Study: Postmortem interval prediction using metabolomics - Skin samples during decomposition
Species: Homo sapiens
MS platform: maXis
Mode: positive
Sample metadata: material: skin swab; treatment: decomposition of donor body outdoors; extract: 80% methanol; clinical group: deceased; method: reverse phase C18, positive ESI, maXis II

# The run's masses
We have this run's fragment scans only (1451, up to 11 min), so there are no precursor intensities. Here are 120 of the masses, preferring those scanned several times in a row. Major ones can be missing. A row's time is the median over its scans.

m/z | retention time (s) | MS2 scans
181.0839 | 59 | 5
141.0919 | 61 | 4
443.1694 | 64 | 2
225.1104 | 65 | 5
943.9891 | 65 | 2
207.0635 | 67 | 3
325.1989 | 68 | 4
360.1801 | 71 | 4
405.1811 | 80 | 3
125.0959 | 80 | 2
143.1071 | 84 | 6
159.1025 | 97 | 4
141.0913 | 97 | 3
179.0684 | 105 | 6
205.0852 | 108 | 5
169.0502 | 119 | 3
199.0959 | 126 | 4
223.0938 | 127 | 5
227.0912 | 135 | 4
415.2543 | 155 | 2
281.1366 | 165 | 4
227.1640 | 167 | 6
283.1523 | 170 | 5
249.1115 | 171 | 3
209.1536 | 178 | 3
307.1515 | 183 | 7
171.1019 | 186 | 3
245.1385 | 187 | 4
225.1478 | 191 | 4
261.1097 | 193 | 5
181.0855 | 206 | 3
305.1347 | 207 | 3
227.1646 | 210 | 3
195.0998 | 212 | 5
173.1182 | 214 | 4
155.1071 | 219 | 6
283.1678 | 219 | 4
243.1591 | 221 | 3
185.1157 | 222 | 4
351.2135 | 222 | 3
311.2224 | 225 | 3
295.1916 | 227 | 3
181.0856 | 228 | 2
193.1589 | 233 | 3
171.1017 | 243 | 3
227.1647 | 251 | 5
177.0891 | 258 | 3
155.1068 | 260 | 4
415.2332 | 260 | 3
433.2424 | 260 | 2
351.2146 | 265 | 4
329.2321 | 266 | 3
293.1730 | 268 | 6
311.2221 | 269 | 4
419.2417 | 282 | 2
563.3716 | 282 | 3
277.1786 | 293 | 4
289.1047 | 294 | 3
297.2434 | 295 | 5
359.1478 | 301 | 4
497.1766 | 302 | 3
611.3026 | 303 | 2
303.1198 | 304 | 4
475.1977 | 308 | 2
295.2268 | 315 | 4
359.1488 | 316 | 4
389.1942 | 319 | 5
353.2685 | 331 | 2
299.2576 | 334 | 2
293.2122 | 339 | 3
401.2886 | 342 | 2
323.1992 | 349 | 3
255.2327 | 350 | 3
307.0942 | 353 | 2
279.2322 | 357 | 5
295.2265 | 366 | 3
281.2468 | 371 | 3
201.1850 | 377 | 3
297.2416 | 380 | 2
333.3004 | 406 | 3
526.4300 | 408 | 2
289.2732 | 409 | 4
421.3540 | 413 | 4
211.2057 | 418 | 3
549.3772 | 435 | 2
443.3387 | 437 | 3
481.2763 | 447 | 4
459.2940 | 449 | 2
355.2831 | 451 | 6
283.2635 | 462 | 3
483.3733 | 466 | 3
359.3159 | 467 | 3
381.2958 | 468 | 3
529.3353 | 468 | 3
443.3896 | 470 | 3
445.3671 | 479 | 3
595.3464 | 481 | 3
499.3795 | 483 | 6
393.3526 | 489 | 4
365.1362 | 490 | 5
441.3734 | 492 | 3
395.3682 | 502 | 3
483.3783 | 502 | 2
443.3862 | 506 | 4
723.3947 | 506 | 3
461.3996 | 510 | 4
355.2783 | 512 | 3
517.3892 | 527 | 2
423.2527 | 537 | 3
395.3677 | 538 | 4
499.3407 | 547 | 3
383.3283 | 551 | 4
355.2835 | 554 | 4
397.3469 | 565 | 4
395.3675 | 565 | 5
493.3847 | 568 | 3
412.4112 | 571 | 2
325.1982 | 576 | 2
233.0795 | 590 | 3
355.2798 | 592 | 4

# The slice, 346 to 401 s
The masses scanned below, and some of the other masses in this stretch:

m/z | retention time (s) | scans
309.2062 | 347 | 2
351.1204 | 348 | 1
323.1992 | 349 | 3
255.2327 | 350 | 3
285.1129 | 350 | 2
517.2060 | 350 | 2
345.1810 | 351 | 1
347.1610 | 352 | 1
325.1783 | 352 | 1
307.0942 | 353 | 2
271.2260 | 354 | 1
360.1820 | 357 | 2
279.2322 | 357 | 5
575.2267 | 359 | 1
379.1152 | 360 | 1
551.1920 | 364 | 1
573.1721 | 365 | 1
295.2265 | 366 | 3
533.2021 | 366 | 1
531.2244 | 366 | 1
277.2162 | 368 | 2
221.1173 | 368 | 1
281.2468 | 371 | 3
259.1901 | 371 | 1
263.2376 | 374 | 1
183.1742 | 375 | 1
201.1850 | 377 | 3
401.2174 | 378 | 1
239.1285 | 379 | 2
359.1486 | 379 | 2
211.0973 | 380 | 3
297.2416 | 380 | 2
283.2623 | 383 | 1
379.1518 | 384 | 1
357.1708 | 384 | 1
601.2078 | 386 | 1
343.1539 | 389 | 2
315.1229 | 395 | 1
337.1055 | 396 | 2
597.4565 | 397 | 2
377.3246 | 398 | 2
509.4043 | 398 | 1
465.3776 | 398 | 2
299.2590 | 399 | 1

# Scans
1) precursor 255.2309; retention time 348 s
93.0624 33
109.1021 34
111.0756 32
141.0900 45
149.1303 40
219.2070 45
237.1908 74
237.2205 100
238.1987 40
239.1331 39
Ion formula probably C16H31O2+.

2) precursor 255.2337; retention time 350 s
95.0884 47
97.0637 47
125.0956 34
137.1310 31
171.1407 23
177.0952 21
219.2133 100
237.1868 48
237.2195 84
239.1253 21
Mass differences fit 2 H2O to 219.2133.

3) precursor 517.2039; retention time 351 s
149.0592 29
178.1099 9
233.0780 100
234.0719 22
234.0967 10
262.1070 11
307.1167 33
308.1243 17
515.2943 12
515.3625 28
Ion formula probably C27H33O10+. A better scan would help confirm this.

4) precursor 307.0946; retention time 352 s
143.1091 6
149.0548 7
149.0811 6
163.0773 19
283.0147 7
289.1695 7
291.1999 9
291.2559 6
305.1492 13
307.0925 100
Ion formula probably C17H16NaO4+. A better scan would help confirm this.

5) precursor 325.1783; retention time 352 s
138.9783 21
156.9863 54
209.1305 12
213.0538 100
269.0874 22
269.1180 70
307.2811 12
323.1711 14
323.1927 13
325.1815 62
Ion formula probably C14H30O6P+. A better scan would help confirm this. Estimated probability 0.81.
Ranked candidates for C14H29O6P [M+H]+: butyl dibutoxyphosphorylmethyl carbonate, CCCCOC(=O)OCP(=O)(OCCCC)OCCCC, p=15%; something else, p=85%
Fragment ions: 325.1815 C14H30O6P+ precursor; 269.1180 C10H22O6P+ (C4H8 lost); 213.0538 C6H14O6P+ (C8H16 lost); 209.1305 C9H22O3P+ (C5H8O3 lost); 138.9783 C2H4O5P+ (C12H26O lost)

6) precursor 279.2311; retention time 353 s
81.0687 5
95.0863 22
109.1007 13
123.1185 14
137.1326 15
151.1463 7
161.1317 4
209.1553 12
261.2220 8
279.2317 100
Composition C18H31O2+; not identified further. Estimated probability 1.00. Likely class: Fatty Acyls.
Fragment ions: 279.2317 C18H31O2+ precursor; 261.2220 C18H29O+ (H2O lost); 209.1553 C13H21O2+ (C5H10 lost); 161.1317 C12H17+ (C6H14O2 lost); 137.1326 C10H17+ (C8H14O2 lost); 123.1185 C9H15+ (C9H16O2 lost); 109.1007 C8H13+ (C10H18O2 lost); 95.0863 C7H11+ (C11H20O2 lost); 81.0687 C6H9+ (C12H22O2 lost)

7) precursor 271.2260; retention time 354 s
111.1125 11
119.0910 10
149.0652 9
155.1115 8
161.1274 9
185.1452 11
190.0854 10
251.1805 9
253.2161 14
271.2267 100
Ion formula probably C16H31O3+. A better scan would help confirm this.

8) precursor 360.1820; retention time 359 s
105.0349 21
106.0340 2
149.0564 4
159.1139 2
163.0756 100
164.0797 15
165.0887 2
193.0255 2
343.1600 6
Likely Di(propylene glycol) dibenzoate, CC(COCC(C)OC(=O)c1ccccc1)OC(=O)c1ccccc1 or a close isomer (C20H22O5, [M+NH4]+). Estimated probability 0.79. Likely class: Benzene and substituted derivatives. A better scan would help confirm this.
Ranked candidates for C20H22O5 [M+NH4]+: Di(propylene glycol) dibenzoate, CC(COCC(C)OC(=O)c1ccccc1)OC(=O)c1ccccc1, p=46%; 2-(2-benzoyloxypropoxy)propyl benzoate, CC(COC(=O)c1ccccc1)OCC(C)OC(=O)c1ccccc1, p=19%; 2-(1-benzoyloxypropan-2-yloxy)propyl benzoate, CC(COC(=O)c1ccccc1)OC(C)COC(=O)c1ccccc1, p=9%; 3-(3-benzoyloxypropoxy)propyl benzoate, O=C(OCCCOCCCOC(=O)c1ccccc1)c1ccccc1, p=8%; something else, p=18%
Fragment ions: 163.0756 C10H11O2+ (C10H15NO3 lost); 105.0349 C7H5O+

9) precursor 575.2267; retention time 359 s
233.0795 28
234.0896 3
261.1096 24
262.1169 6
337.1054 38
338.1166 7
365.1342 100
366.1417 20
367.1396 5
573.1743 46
C31H36NaO9+; most likely C31H36O9 as [M+Na]+. No structure assigned. A better scan would help confirm this. Estimated probability 0.71.
Fragment ions: 365.1342 C20H22NaO5+

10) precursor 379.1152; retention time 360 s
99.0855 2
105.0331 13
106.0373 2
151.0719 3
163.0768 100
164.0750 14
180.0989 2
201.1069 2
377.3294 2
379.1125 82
Ion formula probably C20H20NaO6+. A better scan would help confirm this. Estimated probability 0.77.
Fragment ions: 379.1125 C20H20NaO6+ precursor; 163.0768 C10H11O2+; 105.0331 C7H5O+

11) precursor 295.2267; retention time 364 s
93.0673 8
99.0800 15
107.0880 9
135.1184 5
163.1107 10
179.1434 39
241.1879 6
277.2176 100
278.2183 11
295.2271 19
C18H31O3+; most likely C18H30O3 as [M+H]+. No structure assigned. Estimated probability 0.91. Likely class: Fatty Acyls.
Fragment ions: 295.2271 C18H31O3+ precursor; 277.2176 C18H29O2+ (H2O lost); 179.1434 C12H19O+ (C6H12O2 lost); 163.1107 C11H15O+ (C7H16O2 lost); 135.1184 C10H15+ (C8H16O3 lost); 99.0800 C6H11O+ (C12H20O2 lost)

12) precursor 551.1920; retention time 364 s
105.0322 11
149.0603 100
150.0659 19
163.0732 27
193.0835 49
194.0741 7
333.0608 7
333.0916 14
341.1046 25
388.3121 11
Ion formula probably C30H31O10+. A better scan would help confirm this. Estimated probability 0.73.
Fragment ions: 341.1046 C19H17O6+; 333.0608 C16H13O8+; 149.0603 C9H9O2+; 105.0322 C7H5O+

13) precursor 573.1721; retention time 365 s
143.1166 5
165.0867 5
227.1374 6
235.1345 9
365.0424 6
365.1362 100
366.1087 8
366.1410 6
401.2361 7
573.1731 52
C30H30NaO10+; most likely C30H30O10 as [M+Na]+. No structure assigned. A better scan would help confirm this. Estimated probability 0.71.
Ranked candidates for C30H30O10 [M+Na]+: O=C(OCCOCCOC(=O)c1ccccc1C(=O)OCCOCCOC(=O)c1ccccc1)c1ccccc1 (in silico), p=13%; something else, p=87%
Fragment ions: 573.1731 C30H30NaO10+ precursor; 235.1345 C14H19O3+

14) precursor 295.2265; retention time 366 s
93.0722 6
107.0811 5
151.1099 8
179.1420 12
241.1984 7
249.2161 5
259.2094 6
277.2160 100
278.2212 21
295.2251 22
C18H31O3+; most likely C18H30O3 as [M+H]+. No structure assigned. Estimated probability 0.89.
Fragment ions: 295.2251 C18H31O3+ precursor; 277.2160 C18H29O2+ (H2O lost); 179.1420 C12H19O+ (C6H12O2 lost)

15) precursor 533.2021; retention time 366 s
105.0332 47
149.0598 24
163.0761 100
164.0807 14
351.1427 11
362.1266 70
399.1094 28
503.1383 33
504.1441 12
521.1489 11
[M+H]+ of C26H25FN8O4, probably C#CCN(Cc1cc2c(=O)[nH]c(C)nc2cc1C)c1ccc(C(=O)NC(CCc2nn[nH]n2)C(=O)O)c(F)c1. A better scan would help confirm this. Estimated probability 0.71.
Ranked candidates for C26H25FN8O4 [M+H]+: C#CCN(Cc1cc2c(=O)[nH]c(C)nc2cc1C)c1ccc(C(=O)NC(CCc2nn[nH]n2)C(=O)O)c(F)c1, p=71%; something else, p=29%

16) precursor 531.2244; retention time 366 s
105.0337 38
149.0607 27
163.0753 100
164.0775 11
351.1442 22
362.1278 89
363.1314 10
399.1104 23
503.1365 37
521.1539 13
Ion formula probably C28H35O10+. Estimated probability 0.58.
Fragment ions: 399.1104 C21H19O8+ (C7H16O2 lost); 351.1442 C18H23O7+ (C10H12O3 lost); 163.0753 C10H11O2+; 149.0607 C9H9O2+; 105.0337 C7H5O+

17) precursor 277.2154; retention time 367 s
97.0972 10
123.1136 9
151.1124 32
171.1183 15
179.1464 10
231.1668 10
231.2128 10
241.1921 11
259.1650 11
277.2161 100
Ion formula probably C18H29O2+.

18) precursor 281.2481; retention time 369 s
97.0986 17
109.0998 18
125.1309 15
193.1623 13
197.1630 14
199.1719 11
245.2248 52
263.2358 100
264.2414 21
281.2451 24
Composition C18H33O2+; not identified further. Estimated probability 0.96.
Fragment ions: 281.2451 C18H33O2+ precursor; 263.2358 C18H31O+ (H2O lost); 245.2248 C18H29+ (2 H2O lost); 125.1309 C9H17+ (C9H16O2 lost); 109.0998 C8H13+ (C10H20O2 lost)

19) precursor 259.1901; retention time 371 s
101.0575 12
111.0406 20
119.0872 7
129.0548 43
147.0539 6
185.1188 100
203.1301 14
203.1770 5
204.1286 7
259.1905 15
[M+H]+ of C14H26O4, probably dibutyladipate, CCCCOC(=O)CCCCC(=O)OCCCC. Estimated probability 0.72. Likely class: Fatty Acyls. A better scan would help confirm this.
Ranked candidates for C14H26O4 [M+H]+: dibutyladipate, CCCCOC(=O)CCCCC(=O)OCCCC, p=72%; Diisobutyl adipate, CC(C)COC(=O)CCCCC(=O)OCC(C)C, p=6%; something else, p=22%
Fragment ions: 259.1905 C14H27O4+ precursor; 203.1301 C10H19O4+ (C4H8 lost); 185.1188 C10H17O3+ (C4H10O lost); 129.0548 C6H9O3+ (C8H18O lost); 119.0872 C9H11+

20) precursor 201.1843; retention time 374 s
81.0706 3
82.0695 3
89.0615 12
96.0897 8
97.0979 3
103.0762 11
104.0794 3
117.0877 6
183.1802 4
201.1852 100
C12H25O2+; most likely C12H24O2 as [M+H]+. No structure assigned.

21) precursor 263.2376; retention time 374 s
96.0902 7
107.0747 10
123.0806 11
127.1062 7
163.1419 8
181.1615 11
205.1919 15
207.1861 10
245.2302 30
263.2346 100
Composition C18H31O+; not identified further. A better scan would help confirm this.

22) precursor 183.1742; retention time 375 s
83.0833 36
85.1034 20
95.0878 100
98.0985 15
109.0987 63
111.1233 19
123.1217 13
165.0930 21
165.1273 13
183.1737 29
Composition C12H23O+; not identified further. A better scan would help confirm this. Some main peaks are unassigned, so the spectrum may be mixed.

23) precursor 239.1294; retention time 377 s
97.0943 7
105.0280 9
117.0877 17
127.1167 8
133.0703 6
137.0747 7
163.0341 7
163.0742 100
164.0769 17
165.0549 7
C13H19O4+; most likely C13H18O4 as [M+H]+. No structure assigned. A better scan would help confirm this. Estimated probability 0.89.
Ranked candidates for C13H18O4 [M+H]+: 1-(2-hydroxypropoxy)propan-2-yl benzoate, CC(O)COCC(C)OC(=O)c1ccccc1, p=29%; 3-(3-hydroxypropoxy)propyl benzoate, O=C(OCCCOCCCO)c1ccccc1, p=10%; 2-(2-hydroxypropoxy)propyl benzoate, CC(O)COC(C)COC(=O)c1ccccc1, p=5%; 1-(1-hydroxypropan-2-yloxy)propan-2-yl benzoate, CC(CO)OCC(C)OC(=O)c1ccccc1, p=5%; 2-(1-hydroxypropan-2-yloxy)propyl benzoate, CC(CO)OC(C)COC(=O)c1ccccc1, p=3%; something else, p=48%
Fragment ions: 165.0549 C9H9O3+ (C4H10O lost); 163.0742 C10H11O2+ (C3H8O2 lost)

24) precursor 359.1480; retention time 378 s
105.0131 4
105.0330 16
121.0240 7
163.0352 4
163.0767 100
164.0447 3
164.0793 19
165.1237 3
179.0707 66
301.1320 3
C20H23O6+; most likely C20H22O6 as [M+H]+. No structure assigned. A better scan would help confirm this. Estimated probability 0.75.
Fragment ions: 179.0707 C10H11O3+ (C10H12O3 lost); 163.0767 C10H11O2+ (C10H12O4 lost); 105.0330 C7H5O+

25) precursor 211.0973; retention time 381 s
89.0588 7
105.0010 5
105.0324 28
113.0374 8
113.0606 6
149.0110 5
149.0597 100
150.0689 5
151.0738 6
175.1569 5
[M+H]+ of C11H14O4, probably 2-(2-Hydroxyethoxy)ethyl benzoate, O=C(OCCOCCO)c1ccccc1. Estimated probability 0.79.
Ranked candidates for C11H14O4 [M+H]+: 2-(2-Hydroxyethoxy)ethyl benzoate, O=C(OCCOCCO)c1ccccc1, p=79%; something else, p=21%
Fragment ions: 151.0738 C9H11O2+ (C2H4O2 lost); 149.0597 C9H9O2+ (C2H6O2 lost); 113.0606 C6H9O2+ (C5H6O2 lost); 113.0374 C9H5+; 105.0324 C7H5O+ benzoyl; 89.0588 C4H9O2+ (C7H6O2 lost)

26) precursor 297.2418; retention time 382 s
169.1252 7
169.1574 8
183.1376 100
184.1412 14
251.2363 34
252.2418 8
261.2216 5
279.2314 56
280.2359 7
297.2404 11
C18H33O3+; most likely C18H32O3 as [M+H]+. No structure assigned. Estimated probability 0.83.
Fragment ions: 297.2404 C18H33O3+ precursor; 279.2314 C18H31O2+ (H2O lost); 261.2216 C18H29O+ (2 H2O lost); 251.2363 C17H31O+ (CH2O2 lost); 183.1376 C11H19O2+ (C7H14O lost); 169.1574 C11H21O+ (C7H12O2 lost)

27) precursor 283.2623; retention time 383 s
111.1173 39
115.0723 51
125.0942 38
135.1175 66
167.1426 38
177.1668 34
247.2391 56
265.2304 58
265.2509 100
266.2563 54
Composition C18H35O2+; not identified further. Some main peaks are unassigned, so the spectrum may be mixed.

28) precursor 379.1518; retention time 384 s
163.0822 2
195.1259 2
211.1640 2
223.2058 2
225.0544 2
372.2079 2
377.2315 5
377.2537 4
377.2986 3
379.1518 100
Composition C21H24NaO5+; not identified further. Another ion of the same compound would help confirm this.

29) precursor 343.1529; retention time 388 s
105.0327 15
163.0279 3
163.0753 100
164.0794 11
[M+H]+ of C20H22O5; best candidate, uncertain: Di(propylene glycol) dibenzoate, CC(COCC(C)OC(=O)c1ccccc1)OC(=O)c1ccccc1. Estimated probability 0.61. Likely class: Benzene and substituted derivatives.
Ranked candidates for C20H22O5 [M+H]+: Di(propylene glycol) dibenzoate, CC(COCC(C)OC(=O)c1ccccc1)OC(=O)c1ccccc1, p=61%; 2-(2-benzoyloxypropoxy)propyl benzoate, CC(COC(=O)c1ccccc1)OCC(C)OC(=O)c1ccccc1, p=11%; 3-(3-benzoyloxypropoxy)propyl benzoate, O=C(OCCCOCCCOC(=O)c1ccccc1)c1ccccc1, p=10%; 2-(1-benzoyloxypropan-2-yloxy)propyl benzoate, CC(COC(=O)c1ccccc1)OC(C)COC(=O)c1ccccc1, p=9%; something else, p=9%
Fragment ions: 163.0753 C10H11O2+ (C10H12O3 lost); 105.0327 C7H5O+

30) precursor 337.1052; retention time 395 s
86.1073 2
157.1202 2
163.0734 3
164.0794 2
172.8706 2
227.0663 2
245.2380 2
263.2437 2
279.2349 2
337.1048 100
Composition C18H18NaO5+; not identified further. Another ion of the same compound would help confirm this.

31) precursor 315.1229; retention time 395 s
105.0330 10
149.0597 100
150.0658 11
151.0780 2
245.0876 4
[M+H]+ of C18H18O5, probably Diethylene glycol dibenzoate, O=C(OCCOCCOC(=O)c1ccccc1)c1ccccc1. A better scan would help confirm this. Estimated probability 0.87.
Ranked candidates for C18H18O5 [M+H]+: Diethylene glycol dibenzoate, O=C(OCCOCCOC(=O)c1ccccc1)c1ccccc1, p=87%; something else, p=13%
Fragment ions: 149.0597 C9H9O2+ (C9H10O3 lost); 105.0330 C7H5O+ benzoyl

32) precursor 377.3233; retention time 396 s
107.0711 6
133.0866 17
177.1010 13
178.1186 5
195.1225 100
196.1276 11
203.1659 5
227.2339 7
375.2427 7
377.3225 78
Ion formula probably C21H45O5+. Estimated probability 0.65.
Ranked candidates for C21H44O5 [M+H]+: 2-[2-[2-(2-tridecoxyethoxy)ethoxy]ethoxy]ethanol, CCCCCCCCCCCCCOCCOCCOCCOCCO, p=38%; 2-[2-[2-(2-tridecan-6-yloxyethoxy)ethoxy]ethoxy]ethanol, CCCCCCCC(CCCCC)OCCOCCOCCOCCO, p=7%; 2-[2-[2-(2-tridecan-7-yloxyethoxy)ethoxy]ethoxy]ethanol, CCCCCCC(CCCCCC)OCCOCCOCCOCCO, p=5%; 2-[2-[2-(2-tridecan-5-yloxyethoxy)ethoxy]ethoxy]ethanol, CCCCCCCCC(CCCC)OCCOCCOCCOCCO, p=5%; something else, p=45%
Fragment ions: 377.3225 C21H45O5+ precursor; 203.1659 C11H23O3+ (C10H22O2 lost); 195.1225 C8H19O5+ (C13H26 lost); 107.0711 C4H11O3+

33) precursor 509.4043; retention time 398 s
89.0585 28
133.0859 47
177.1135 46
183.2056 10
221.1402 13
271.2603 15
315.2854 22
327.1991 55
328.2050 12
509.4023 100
C27H57O8+; most likely C27H56O8 as [M+H]+. No structure assigned. Estimated probability 0.87.
Ranked candidates for C27H56O8 [M+H]+: CCCCCCCCCCCCCOCCOCCOCCOCCOCCOCCOCCO, p=27%; CC(C)CCCCCCCCCCOCCOCCOCCOCCOCCOCCOCCO, p=11%; something else, p=62%
Fragment ions: 509.4023 C27H57O8+ precursor; 327.1991 C14H31O8+ (C13H26 lost); 271.2603 C17H35O2+

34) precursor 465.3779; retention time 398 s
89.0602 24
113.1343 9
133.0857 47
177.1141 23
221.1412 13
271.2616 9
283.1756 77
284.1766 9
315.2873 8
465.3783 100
C25H53O7+; most likely C25H52O7 as [M+H]+. No structure assigned. Estimated probability 0.97.
Ranked candidates for C25H52O7 [M+H]+: CCCCCCCCCCCCCOCCOCCOCCOCCOCCOCCO, p=34%; CC(C)CCCCCCCCCCOCCOCCOCCOCCOCCOCCO, p=13%; something else, p=53%
Fragment ions: 465.3783 C25H53O7+ precursor; 315.2873 C19H39O3+ (C6H14O4 lost); 283.1756 C12H27O7+ (C13H26 lost); 271.2616 C17H35O2+ (C8H18O5 lost); 113.1343 C8H17+

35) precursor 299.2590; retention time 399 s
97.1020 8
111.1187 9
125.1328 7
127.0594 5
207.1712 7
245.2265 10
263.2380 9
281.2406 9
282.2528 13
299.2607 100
Ion formula probably C18H35O3+.

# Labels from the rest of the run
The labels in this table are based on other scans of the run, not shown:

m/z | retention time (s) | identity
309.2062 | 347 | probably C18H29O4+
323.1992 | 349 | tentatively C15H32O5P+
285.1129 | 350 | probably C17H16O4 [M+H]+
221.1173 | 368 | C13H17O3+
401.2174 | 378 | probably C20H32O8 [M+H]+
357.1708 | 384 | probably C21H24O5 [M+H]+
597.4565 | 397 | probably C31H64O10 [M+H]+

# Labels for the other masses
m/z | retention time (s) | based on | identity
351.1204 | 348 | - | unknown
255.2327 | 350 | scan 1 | tentatively C16H31O2+
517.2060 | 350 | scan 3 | tentatively C27H33O10+
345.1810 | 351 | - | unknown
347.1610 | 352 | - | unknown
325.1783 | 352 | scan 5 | tentatively C14H30O6P+
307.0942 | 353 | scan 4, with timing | probably [M+Na]+ of the molecule that gives 285.1129 (C17H16O4)
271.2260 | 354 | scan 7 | tentatively C16H31O3+
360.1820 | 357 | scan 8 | likely Di(propylene glycol) dibenzoate or an isomer, C20H22O5 [M+NH4]+, usually a lab contaminant
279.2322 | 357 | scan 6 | C18H31O2+
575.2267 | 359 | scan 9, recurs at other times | probably C31H36O9 [M+Na]+ (perhaps background, or a peak's tail)
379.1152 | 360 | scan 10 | tentatively C20H20NaO6+
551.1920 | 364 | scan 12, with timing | probably [M+H]+ of the molecule that gives 573.1721 (C30H30O10)
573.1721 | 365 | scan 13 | probably C30H30O10 [M+Na]+
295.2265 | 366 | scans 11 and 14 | probably C18H30O3 [M+H]+
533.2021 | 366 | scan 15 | likely C#CCN(Cc1cc2c(=O)[nH]c(C)nc2cc1C)c1ccc(C(=O)NC(CCc2nn[nH]n2)C(=O)O)c(F)c1, C26H25FN8O4 [M+H]+
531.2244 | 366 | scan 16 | tentatively C28H35O10+
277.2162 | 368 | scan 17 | tentatively C18H29O2+
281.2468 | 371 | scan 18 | C18H33O2+
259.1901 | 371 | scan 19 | likely dibutyladipate, C14H26O4 [M+H]+, usually a lab contaminant
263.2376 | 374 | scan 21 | probably C18H31O+
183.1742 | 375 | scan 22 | probably C12H23O+ (the spectrum may be mixed)
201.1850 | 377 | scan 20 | probably C12H24O2 [M+H]+
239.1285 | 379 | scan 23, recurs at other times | probably C13H18O4 [M+H]+ (perhaps background, or a peak's tail)
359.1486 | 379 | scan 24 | probably C20H22O6 [M+H]+
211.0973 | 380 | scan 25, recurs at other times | likely 2-(2-Hydroxyethoxy)ethyl benzoate, C11H14O4 [M+H]+, usually a lab contaminant (perhaps background, or a peak's tail)
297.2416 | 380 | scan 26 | probably C18H32O3 [M+H]+
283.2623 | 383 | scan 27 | probably C18H35O2+ (the spectrum may be mixed)
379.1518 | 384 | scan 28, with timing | probably [M+Na]+ of the molecule that gives 357.1708 (C21H24O5)
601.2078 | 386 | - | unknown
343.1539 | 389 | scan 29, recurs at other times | tentatively Di(propylene glycol) dibenzoate, C20H22O5 [M+H]+, usually a lab contaminant (perhaps background, or a peak's tail)
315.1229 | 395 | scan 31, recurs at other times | likely Diethylene glycol dibenzoate, C18H18O5 [M+H]+, usually a lab contaminant (perhaps background, or a peak's tail)
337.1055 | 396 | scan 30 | probably C18H18NaO5+
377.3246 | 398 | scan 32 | tentatively C21H45O5+
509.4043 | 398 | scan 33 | probably C27H56O8 [M+H]+
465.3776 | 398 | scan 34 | probably C25H52O7 [M+H]+
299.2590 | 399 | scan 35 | tentatively C18H35O3+

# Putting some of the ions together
- At 350 s, 2 masses probably come from one molecule, C17H16O4: 285.1129 [M+H]+ and 307.0942 [M+Na]+.
- At 365 s, 2 masses probably come from one molecule, C30H30O10: 573.1721 [M+Na]+ and 551.1920 [M+H]+.
- At 384 s, 2 masses probably come from one molecule, C21H24O5: 357.1708 [M+H]+ and 379.1518 [M+Na]+.